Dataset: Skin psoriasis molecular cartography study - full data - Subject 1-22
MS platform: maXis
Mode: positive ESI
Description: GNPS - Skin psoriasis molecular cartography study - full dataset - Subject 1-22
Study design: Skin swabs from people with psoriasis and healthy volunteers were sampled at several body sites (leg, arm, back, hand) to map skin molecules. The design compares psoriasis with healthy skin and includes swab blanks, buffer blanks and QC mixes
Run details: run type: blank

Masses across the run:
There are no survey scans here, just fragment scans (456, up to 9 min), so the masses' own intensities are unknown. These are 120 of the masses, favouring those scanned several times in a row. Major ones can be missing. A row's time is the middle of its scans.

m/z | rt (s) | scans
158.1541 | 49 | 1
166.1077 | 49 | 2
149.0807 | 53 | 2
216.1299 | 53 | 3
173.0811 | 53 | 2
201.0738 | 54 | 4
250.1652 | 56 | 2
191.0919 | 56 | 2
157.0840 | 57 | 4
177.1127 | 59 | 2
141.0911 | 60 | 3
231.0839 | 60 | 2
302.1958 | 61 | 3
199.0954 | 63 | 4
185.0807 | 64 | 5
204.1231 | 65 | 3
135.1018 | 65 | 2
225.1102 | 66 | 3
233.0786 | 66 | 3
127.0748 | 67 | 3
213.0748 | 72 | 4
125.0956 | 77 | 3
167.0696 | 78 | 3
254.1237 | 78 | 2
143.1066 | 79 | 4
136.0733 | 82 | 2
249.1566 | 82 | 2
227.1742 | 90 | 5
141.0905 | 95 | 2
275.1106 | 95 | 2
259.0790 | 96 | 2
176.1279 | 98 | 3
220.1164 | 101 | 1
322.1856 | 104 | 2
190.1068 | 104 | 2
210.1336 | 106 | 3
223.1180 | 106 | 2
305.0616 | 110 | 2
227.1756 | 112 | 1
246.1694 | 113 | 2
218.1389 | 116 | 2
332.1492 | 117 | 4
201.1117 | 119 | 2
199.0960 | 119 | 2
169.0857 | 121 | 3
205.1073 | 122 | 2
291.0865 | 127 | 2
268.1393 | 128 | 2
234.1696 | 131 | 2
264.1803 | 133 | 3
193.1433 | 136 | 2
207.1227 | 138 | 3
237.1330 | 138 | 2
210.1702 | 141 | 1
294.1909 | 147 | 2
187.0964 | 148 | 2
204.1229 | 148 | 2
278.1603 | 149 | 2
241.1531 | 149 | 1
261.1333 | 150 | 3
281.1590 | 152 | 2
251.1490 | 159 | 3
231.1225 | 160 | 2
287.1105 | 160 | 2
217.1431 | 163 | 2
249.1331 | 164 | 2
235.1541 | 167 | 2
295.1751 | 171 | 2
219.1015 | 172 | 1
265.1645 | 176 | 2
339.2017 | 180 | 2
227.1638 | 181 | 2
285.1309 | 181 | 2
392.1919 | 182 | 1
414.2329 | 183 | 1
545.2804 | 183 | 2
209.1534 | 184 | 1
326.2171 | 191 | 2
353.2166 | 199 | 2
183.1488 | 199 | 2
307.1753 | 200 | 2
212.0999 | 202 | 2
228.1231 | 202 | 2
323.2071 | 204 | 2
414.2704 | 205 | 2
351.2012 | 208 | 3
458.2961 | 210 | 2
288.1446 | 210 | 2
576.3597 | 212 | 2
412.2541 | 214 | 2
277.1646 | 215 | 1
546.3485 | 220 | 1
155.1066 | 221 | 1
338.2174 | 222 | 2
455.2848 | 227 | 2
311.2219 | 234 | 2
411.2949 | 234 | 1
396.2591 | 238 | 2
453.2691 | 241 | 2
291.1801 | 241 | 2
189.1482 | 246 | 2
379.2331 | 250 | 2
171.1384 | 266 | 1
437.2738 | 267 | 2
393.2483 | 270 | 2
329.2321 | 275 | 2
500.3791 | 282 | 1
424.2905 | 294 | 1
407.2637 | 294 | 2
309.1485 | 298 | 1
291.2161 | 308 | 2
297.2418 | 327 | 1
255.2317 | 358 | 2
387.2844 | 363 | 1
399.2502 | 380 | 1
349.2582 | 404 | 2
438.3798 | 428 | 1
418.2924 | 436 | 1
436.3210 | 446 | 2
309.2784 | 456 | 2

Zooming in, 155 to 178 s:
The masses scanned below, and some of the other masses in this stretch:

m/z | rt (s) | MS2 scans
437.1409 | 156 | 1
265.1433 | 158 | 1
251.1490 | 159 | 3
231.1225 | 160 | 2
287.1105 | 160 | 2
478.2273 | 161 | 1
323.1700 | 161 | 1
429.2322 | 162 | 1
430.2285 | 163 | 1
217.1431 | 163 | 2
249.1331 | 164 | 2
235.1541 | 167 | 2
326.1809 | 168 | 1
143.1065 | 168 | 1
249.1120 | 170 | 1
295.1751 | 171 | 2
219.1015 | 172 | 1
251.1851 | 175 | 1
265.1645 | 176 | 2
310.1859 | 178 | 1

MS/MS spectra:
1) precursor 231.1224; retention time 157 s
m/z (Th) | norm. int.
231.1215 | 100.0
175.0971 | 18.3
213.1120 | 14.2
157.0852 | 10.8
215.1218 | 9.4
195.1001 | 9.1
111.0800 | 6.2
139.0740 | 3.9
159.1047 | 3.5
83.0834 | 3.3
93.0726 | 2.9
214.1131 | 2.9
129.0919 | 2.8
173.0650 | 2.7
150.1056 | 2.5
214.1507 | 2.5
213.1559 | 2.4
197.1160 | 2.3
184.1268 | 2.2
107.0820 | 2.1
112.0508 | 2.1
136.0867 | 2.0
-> Tentative composition C11H19O5+. Confidence 0.88.
Peak formulas, by exact mass:
- 231.1215: C11H19O5+ (precursor)
- 213.1120: C11H17O4+ loss of H2O
- 195.1001: C11H15O3+ loss of 2 H2O
- 175.0971: C8H15O4+ loss of C3H4O
- 157.0852: C8H13O3+ loss of C3H6O2
- 139.0740: C8H11O2+ loss of C3H8O3
- 129.0919: C7H13O2+
- 111.0800: C7H11O+

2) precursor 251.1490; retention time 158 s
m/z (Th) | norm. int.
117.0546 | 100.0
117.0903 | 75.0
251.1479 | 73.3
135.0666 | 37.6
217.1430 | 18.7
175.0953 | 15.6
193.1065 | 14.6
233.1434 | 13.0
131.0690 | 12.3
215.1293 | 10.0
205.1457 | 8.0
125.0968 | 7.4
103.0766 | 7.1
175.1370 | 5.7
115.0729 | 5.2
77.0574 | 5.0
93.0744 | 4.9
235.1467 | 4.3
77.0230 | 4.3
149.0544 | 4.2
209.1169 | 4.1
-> Likely formula C11H22O6 ([M+H]+, ion C11H23O6+). Confidence 0.94.
Peak formulas, by exact mass:
- 251.1479: C11H23O6+ (precursor)
- 193.1065: C8H17O5+ loss of C3H6O
- 175.0953: C8H15O4+ loss of C3H8O2
- 131.0690: C6H11O3+
- 125.0968: C8H13O+
- 117.0903: C6H13O2+
- 117.0546: C5H9O3+
- 77.0230: C2H5O3+

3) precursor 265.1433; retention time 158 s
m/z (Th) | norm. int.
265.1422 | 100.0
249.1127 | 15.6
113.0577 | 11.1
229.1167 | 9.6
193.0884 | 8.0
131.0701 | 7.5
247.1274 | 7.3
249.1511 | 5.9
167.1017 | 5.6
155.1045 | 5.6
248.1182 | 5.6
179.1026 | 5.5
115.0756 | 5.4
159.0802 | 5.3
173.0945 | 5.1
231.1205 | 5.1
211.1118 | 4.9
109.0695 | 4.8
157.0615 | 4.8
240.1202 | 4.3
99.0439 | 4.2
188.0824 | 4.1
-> Likely formula C15H20O4 ([M+H]+, ion C15H21O4+).

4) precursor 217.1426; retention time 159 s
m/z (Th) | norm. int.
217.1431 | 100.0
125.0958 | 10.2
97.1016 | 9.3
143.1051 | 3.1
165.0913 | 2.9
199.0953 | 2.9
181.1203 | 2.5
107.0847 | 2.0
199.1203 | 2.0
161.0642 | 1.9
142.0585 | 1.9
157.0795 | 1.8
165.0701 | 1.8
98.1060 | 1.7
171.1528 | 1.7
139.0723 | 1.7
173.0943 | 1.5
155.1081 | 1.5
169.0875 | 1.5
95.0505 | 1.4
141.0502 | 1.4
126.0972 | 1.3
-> Tentative composition C11H21O4+.

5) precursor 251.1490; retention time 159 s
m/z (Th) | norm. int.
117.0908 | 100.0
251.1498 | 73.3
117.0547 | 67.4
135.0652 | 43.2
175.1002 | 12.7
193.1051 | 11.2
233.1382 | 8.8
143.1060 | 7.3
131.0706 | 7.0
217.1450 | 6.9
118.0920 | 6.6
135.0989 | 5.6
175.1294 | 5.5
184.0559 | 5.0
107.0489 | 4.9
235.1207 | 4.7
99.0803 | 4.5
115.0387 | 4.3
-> Likely formula C11H22O6 ([M+H]+, ion C11H23O6+). Confidence 0.94.
Peak formulas, by exact mass:
- 251.1498: C11H23O6+ (precursor)
- 233.1382: C11H21O5+ loss of H2O
- 143.1060: C8H15O2+
- 135.0652: C5H11O4+
- 131.0706: C6H11O3+
- 117.0908: C6H13O2+
- 117.0547: C5H9O3+
- 115.0387: C5H7O3+
- 107.0489: C7H7O+
- 99.0803: C6H11O+

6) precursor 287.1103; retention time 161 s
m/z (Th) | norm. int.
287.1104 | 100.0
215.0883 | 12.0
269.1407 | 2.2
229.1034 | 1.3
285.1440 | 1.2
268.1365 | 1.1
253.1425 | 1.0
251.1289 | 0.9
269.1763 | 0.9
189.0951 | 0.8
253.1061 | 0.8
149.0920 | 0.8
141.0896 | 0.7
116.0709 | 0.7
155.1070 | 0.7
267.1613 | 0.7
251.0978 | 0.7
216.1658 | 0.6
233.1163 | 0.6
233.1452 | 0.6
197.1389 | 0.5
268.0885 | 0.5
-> Small ions: 116.0709 C5H10NO2+. Ranked ion formulas (unconfirmed): C17H19O2S+ 0.15. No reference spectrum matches.

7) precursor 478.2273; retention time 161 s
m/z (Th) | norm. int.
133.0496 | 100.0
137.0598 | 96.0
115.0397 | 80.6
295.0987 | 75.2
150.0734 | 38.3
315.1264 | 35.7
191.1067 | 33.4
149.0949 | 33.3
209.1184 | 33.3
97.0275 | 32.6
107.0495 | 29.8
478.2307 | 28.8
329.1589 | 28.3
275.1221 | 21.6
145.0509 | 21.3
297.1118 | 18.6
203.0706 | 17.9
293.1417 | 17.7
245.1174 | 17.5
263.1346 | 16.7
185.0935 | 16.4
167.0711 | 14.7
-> Ion formula C21H36NO11+; adduct and structure open. Confidence 1.00.
Peak formulas, by exact mass:
- 478.2307: C21H36NO11+ (precursor)
- 329.1589: C16H25O7+
- 315.1264: C11H23O10+
- 245.1174: C15H17O3+
- 209.1184: C12H17O3+
- 203.0706: C12H11O3+
- 191.1067: C12H15O2+
- 167.0711: C9H11O3+
- 149.0949: C10H13O+
- 137.0598: C8H9O2+
- 133.0496: C5H9O4+
- 115.0397: C5H7O3+
- 107.0495: C7H7O+
- 97.0275: C5H5O2+

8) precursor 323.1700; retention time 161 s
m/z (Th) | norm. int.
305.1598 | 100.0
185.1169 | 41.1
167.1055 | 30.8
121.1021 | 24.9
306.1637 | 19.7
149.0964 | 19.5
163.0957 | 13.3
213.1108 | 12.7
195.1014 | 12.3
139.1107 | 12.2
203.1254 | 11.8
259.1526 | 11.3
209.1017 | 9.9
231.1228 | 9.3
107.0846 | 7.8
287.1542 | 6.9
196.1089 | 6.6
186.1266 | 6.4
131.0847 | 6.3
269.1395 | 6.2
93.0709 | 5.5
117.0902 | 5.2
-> Tentative composition C14H27O8+. Confidence 0.81.
Peak formulas, by exact mass:
- 305.1598: C14H25O7+ loss of H2O
- 269.1395: C14H21O5+ loss of 3 H2O
- 259.1526: C13H23O5+ loss of CH2O2 + H2O
- 231.1228: C11H19O5+ loss of C3H8O3
- 213.1108: C11H17O4+
- 209.1017: C8H17O6+
- 195.1014: C11H15O3+
- 185.1169: C10H17O3+
- 167.1055: C10H15O2+
- 163.0957: C7H15O4+
- 149.0964: C10H13O+
- 139.1107: C9H15O+
- 131.0847: C10H11+
- 121.1021: C9H13+
- 117.0902: C6H13O2+
- 107.0846: C8H11+
- 93.0709: C7H9+

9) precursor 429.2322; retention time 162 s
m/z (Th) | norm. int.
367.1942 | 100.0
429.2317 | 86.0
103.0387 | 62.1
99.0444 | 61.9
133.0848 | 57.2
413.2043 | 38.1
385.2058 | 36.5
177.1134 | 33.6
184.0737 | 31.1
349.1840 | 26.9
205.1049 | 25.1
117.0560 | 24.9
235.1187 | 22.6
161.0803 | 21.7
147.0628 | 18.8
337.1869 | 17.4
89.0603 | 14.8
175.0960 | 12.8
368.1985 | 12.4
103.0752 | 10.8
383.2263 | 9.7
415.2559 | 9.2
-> Small ions: 103.0387 C4H7O3+, 89.0603 C4H9O2+. No confident formula. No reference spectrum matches.

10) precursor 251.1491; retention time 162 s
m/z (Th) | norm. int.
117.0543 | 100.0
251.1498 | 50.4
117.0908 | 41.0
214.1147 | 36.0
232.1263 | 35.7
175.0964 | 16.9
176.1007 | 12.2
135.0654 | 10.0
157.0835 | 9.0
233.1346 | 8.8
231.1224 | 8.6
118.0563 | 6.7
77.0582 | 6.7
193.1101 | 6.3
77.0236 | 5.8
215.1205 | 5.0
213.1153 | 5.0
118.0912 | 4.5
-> Likely formula C11H22O6 ([M+H]+, ion C11H23O6+). Confidence 0.93.
Peak formulas, by exact mass:
- 251.1498: C11H23O6+ (precursor)
- 175.0964: C8H15O4+ loss of C3H8O2
- 135.0654: C5H11O4+
- 117.0908: C6H13O2+
- 117.0543: C5H9O3+
- 77.0236: C2H5O3+

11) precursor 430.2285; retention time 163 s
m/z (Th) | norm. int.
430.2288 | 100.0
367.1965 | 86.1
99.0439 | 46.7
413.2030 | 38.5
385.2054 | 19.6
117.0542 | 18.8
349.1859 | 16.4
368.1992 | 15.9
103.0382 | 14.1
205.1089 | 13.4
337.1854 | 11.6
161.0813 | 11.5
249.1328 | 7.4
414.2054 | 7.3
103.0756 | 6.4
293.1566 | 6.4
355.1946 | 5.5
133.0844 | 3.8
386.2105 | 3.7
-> Likely formula C17H32O11 ([M+NH4]+, ion C17H36NO11+). Confidence 0.86.
Peak formulas, by exact mass:
- 430.2288: C17H36NO11+ (precursor)
- 413.2030: C17H33O11+ loss of NH3
- 385.2054: C16H33O10+ loss of CH3NO
- 367.1965: C16H31O9+ loss of CH5NO2
- 355.1946: C15H31O9+ loss of C2H5NO2
- 349.1859: C16H29O8+
- 337.1854: C15H29O8+ loss of C2H7NO3
- 249.1328: C11H21O6+
- 205.1089: C12H15NO2+•
- 161.0813: C7H13O4+
- 117.0542: C5H9O3+
- 103.0756: C5H11O2+
- 103.0382: C4H7O3+
- 99.0439: C5H7O2+

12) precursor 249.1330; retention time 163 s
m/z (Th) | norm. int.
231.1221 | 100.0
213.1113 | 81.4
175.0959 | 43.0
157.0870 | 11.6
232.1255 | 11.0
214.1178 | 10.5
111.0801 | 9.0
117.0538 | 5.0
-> Tentatively the lipid MG 8:1;O2 (C11H20O6, [M+H]+). Confidence 0.53.
Peak formulas, by exact mass:
- 231.1221: C11H19O5+ loss of H2O
- 213.1113: C11H17O4+ loss of 2 H2O
- 175.0959: C8H15O4+ loss of C3H6O2
- 157.0870: C8H13O3+ loss of C3H8O3
- 117.0538: C5H9O3+
- 111.0801: C7H11O+

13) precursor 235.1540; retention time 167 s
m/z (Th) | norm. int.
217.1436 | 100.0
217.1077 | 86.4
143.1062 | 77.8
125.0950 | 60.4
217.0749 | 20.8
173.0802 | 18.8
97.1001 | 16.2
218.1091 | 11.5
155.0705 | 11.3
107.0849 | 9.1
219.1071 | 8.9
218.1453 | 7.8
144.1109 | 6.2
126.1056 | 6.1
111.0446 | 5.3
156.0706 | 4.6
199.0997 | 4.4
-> Tentatively the lipid MG 8:0;O (C11H22O5, [M+H]+). Confidence 0.78.
Peak formulas, by exact mass:
- 217.1436: C11H21O4+ loss of H2O
- 173.0802: C8H13O4+
- 155.0705: C8H11O3+
- 143.1062: C8H15O2+ loss of C3H8O3
- 125.0950: C8H13O+
- 111.0446: C6H7O2+
- 107.0849: C8H11+
- 97.1001: C7H13+

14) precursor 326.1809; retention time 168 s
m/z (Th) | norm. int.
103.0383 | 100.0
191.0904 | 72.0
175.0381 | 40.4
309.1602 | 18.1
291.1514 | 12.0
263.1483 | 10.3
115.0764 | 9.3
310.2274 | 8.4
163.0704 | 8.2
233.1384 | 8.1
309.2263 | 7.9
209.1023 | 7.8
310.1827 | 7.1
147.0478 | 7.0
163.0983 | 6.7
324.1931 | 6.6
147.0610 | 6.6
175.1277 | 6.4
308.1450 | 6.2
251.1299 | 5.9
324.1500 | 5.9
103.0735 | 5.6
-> Small ions: 115.0764 C6H11O2+, 103.0383 C4H7O3+. No confident formula. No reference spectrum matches.

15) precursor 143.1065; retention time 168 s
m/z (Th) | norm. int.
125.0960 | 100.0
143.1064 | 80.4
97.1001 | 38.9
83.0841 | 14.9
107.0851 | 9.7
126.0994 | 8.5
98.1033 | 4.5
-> Ion formula C8H15O2+; adduct and structure open. May be an in-source fragment. Confidence 1.00.
Peak formulas, by exact mass:
- 143.1064: C8H15O2+ (precursor)
- 125.0960: C8H13O+ loss of H2O
- 107.0851: C8H11+ loss of 2 H2O
- 97.1001: C7H13+ loss of CH2O2

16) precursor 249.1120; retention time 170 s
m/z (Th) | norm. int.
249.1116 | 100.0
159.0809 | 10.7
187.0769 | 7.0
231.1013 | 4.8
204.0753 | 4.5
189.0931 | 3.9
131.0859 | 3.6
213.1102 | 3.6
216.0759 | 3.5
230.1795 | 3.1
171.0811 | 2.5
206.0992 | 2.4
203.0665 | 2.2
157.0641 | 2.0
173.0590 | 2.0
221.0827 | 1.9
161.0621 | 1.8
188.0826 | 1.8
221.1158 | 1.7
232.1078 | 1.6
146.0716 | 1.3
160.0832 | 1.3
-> Ion formula C14H17O4+; adduct and structure open.

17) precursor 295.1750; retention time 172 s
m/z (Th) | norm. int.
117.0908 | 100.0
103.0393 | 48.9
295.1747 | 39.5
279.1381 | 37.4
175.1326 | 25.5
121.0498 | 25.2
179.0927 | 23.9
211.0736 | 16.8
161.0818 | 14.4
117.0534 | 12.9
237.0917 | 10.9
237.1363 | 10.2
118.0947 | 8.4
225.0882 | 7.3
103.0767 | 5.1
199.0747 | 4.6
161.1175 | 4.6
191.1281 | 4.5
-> Likely formula C13H26O7 ([M+H]+, ion C13H27O7+). Confidence 0.83.
Peak formulas, by exact mass:
- 295.1747: C13H27O7+ (precursor)
- 191.1281: C9H19O4+
- 175.1326: C9H19O3+
- 161.1175: C8H17O3+
- 161.0818: C7H13O4+
- 121.0498: C4H9O4+
- 117.0908: C6H13O2+
- 117.0534: C5H9O3+
- 103.0393: C4H7O3+

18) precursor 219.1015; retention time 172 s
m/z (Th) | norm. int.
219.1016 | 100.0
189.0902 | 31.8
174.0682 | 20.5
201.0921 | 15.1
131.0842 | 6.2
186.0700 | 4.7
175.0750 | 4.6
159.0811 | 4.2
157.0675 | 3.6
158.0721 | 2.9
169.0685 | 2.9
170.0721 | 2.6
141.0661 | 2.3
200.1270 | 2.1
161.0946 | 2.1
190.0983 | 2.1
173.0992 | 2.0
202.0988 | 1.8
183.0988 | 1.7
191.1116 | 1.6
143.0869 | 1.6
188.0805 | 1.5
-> Ion formula C13H15O3+; adduct and structure open. Confidence 1.00.
Peak formulas, by exact mass:
- 219.1016: C13H15O3+ (precursor)
- 201.0921: C13H13O2+ loss of H2O
- 189.0902: C12H13O2+ loss of CH2O
- 175.0750: C11H11O2+ loss of C2H4O
- 174.0682: C11H10O2+•
- 159.0811: C11H11O+ loss of C2H4O2
- 131.0842: C10H11+ loss of C3H4O3

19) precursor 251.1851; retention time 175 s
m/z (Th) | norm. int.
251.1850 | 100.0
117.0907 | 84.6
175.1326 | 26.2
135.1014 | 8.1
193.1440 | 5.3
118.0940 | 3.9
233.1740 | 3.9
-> Likely formula C12H26O5 ([M+H]+, ion C12H27O5+). Confidence 0.99.
Candidates for C12H26O5 [M+H]+, with the chance of each:
- CC(O)COCC(C)OC(C)COCC(C)O 0.29
- Tetrapropylene glycol, CC(O)COC(C)COC(C)COC(C)CO 0.18
- CC(O)COC(C)COCC(C)OCC(C)O 0.17
- 1-[2-[2-(2-hydroxypropoxy)propoxy]propoxy]propan-2-ol, CC(O)COCC(C)OCC(C)OCC(C)O 0.09
- 3-[3-[3-(3-hydroxypropoxy)propoxy]propoxy]propan-1-ol, OCCCOCCCOCCCOCCCO 0.09
- not listed 0.18
Peak formulas, by exact mass:
- 251.1850: C12H27O5+ (precursor)
- 233.1740: C12H25O4+ loss of H2O
- 193.1440: C9H21O4+ loss of C3H6O
- 175.1326: C9H19O3+ loss of C3H8O2
- 135.1014: C6H15O3+
- 117.0907: C6H13O2+

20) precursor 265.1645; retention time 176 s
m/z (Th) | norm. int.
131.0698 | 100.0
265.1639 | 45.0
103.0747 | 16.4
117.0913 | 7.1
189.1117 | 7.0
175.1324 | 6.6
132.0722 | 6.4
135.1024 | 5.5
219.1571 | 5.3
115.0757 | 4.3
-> Likely formula C12H24O6 ([M+H]+, ion C12H25O6+). Confidence 0.94.
Candidates for C12H24O6 [M+H]+, with the chance of each:
- CC(O)COC(C)COC(C)COC(C)C(=O)O (in silico) 0.15
- 2-[2-(2-hydroxypropoxy)propoxy]propyl 2-hydroxypropanoate, CC(O)COC(C)COC(C)COC(=O)C(C)O 0.05
- 18-Crown-6, C1COCCOCCOCCOCCOCCO1 0.03
- not listed 0.77
Peak formulas, by exact mass:
- 265.1639: C12H25O6+ (precursor)
- 189.1117: C9H17O4+ loss of C3H8O2
- 175.1324: C9H19O3+ loss of C3H6O3
- 135.1024: C6H15O3+
- 131.0698: C6H11O3+
- 117.0913: C6H13O2+
- 115.0757: C6H11O2+
- 103.0747: C5H11O2+

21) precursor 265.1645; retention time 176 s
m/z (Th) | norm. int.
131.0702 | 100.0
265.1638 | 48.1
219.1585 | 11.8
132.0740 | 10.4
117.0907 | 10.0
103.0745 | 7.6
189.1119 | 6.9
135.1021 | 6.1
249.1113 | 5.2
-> Likely formula C12H24O6 ([M+H]+, ion C12H25O6+). Confidence 0.97.
Candidates for C12H24O6 [M+H]+, with the chance of each:
- CC(O)COC(C)COC(C)COC(C)C(=O)O (in silico) 0.14
- 2-[2-(2-hydroxypropoxy)propoxy]propyl 2-hydroxypropanoate, CC(O)COC(C)COC(C)COC(=O)C(C)O 0.05
- CC(CO)OCC(C)OCC(C)OCC(O)C=O 0.04
- not listed 0.77
Peak formulas, by exact mass:
- 265.1638: C12H25O6+ (precursor)
- 219.1585: C11H23O4+ loss of CH2O2
- 189.1119: C9H17O4+ loss of C3H8O2
- 135.1021: C6H15O3+
- 131.0702: C6H11O3+
- 117.0907: C6H13O2+
- 103.0745: C5H11O2+

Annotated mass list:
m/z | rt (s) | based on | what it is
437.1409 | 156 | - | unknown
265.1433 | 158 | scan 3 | probably C15H20O4 [M+H]+
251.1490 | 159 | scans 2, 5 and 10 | probably C11H22O6 [M+H]+
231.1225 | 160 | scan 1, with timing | probably [M+H-H2O]+ of the molecule that gives 249.1331 (tentatively MG 8:1;O2)
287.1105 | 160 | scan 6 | unknown
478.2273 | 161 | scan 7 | C21H36NO11+
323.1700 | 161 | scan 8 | tentatively C14H27O8+
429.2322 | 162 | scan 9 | unknown
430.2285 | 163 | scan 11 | probably C17H32O11 [M+NH4]+
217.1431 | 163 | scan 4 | tentatively C11H21O4+
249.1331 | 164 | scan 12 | tentatively MG 8:1;O2, C11H20O6 [M+H]+
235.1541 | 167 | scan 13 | tentatively MG 8:0;O, C11H22O5 [M+H]+
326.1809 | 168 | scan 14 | unknown
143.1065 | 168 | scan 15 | C8H15O2+
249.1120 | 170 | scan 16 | probably C14H17O4+
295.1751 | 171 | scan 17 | probably C13H26O7 [M+H]+
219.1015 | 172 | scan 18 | C13H15O3+
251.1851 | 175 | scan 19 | probably C12H26O5 [M+H]+
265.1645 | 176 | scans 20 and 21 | probably C12H24O6 [M+H]+
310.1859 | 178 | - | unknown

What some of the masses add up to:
- At 164 s, 2 masses probably come from one molecule, tentatively MG 8:1;O2 (C11H20O6): 249.1331 [M+H]+ and 231.1225 [M+H-H2O]+.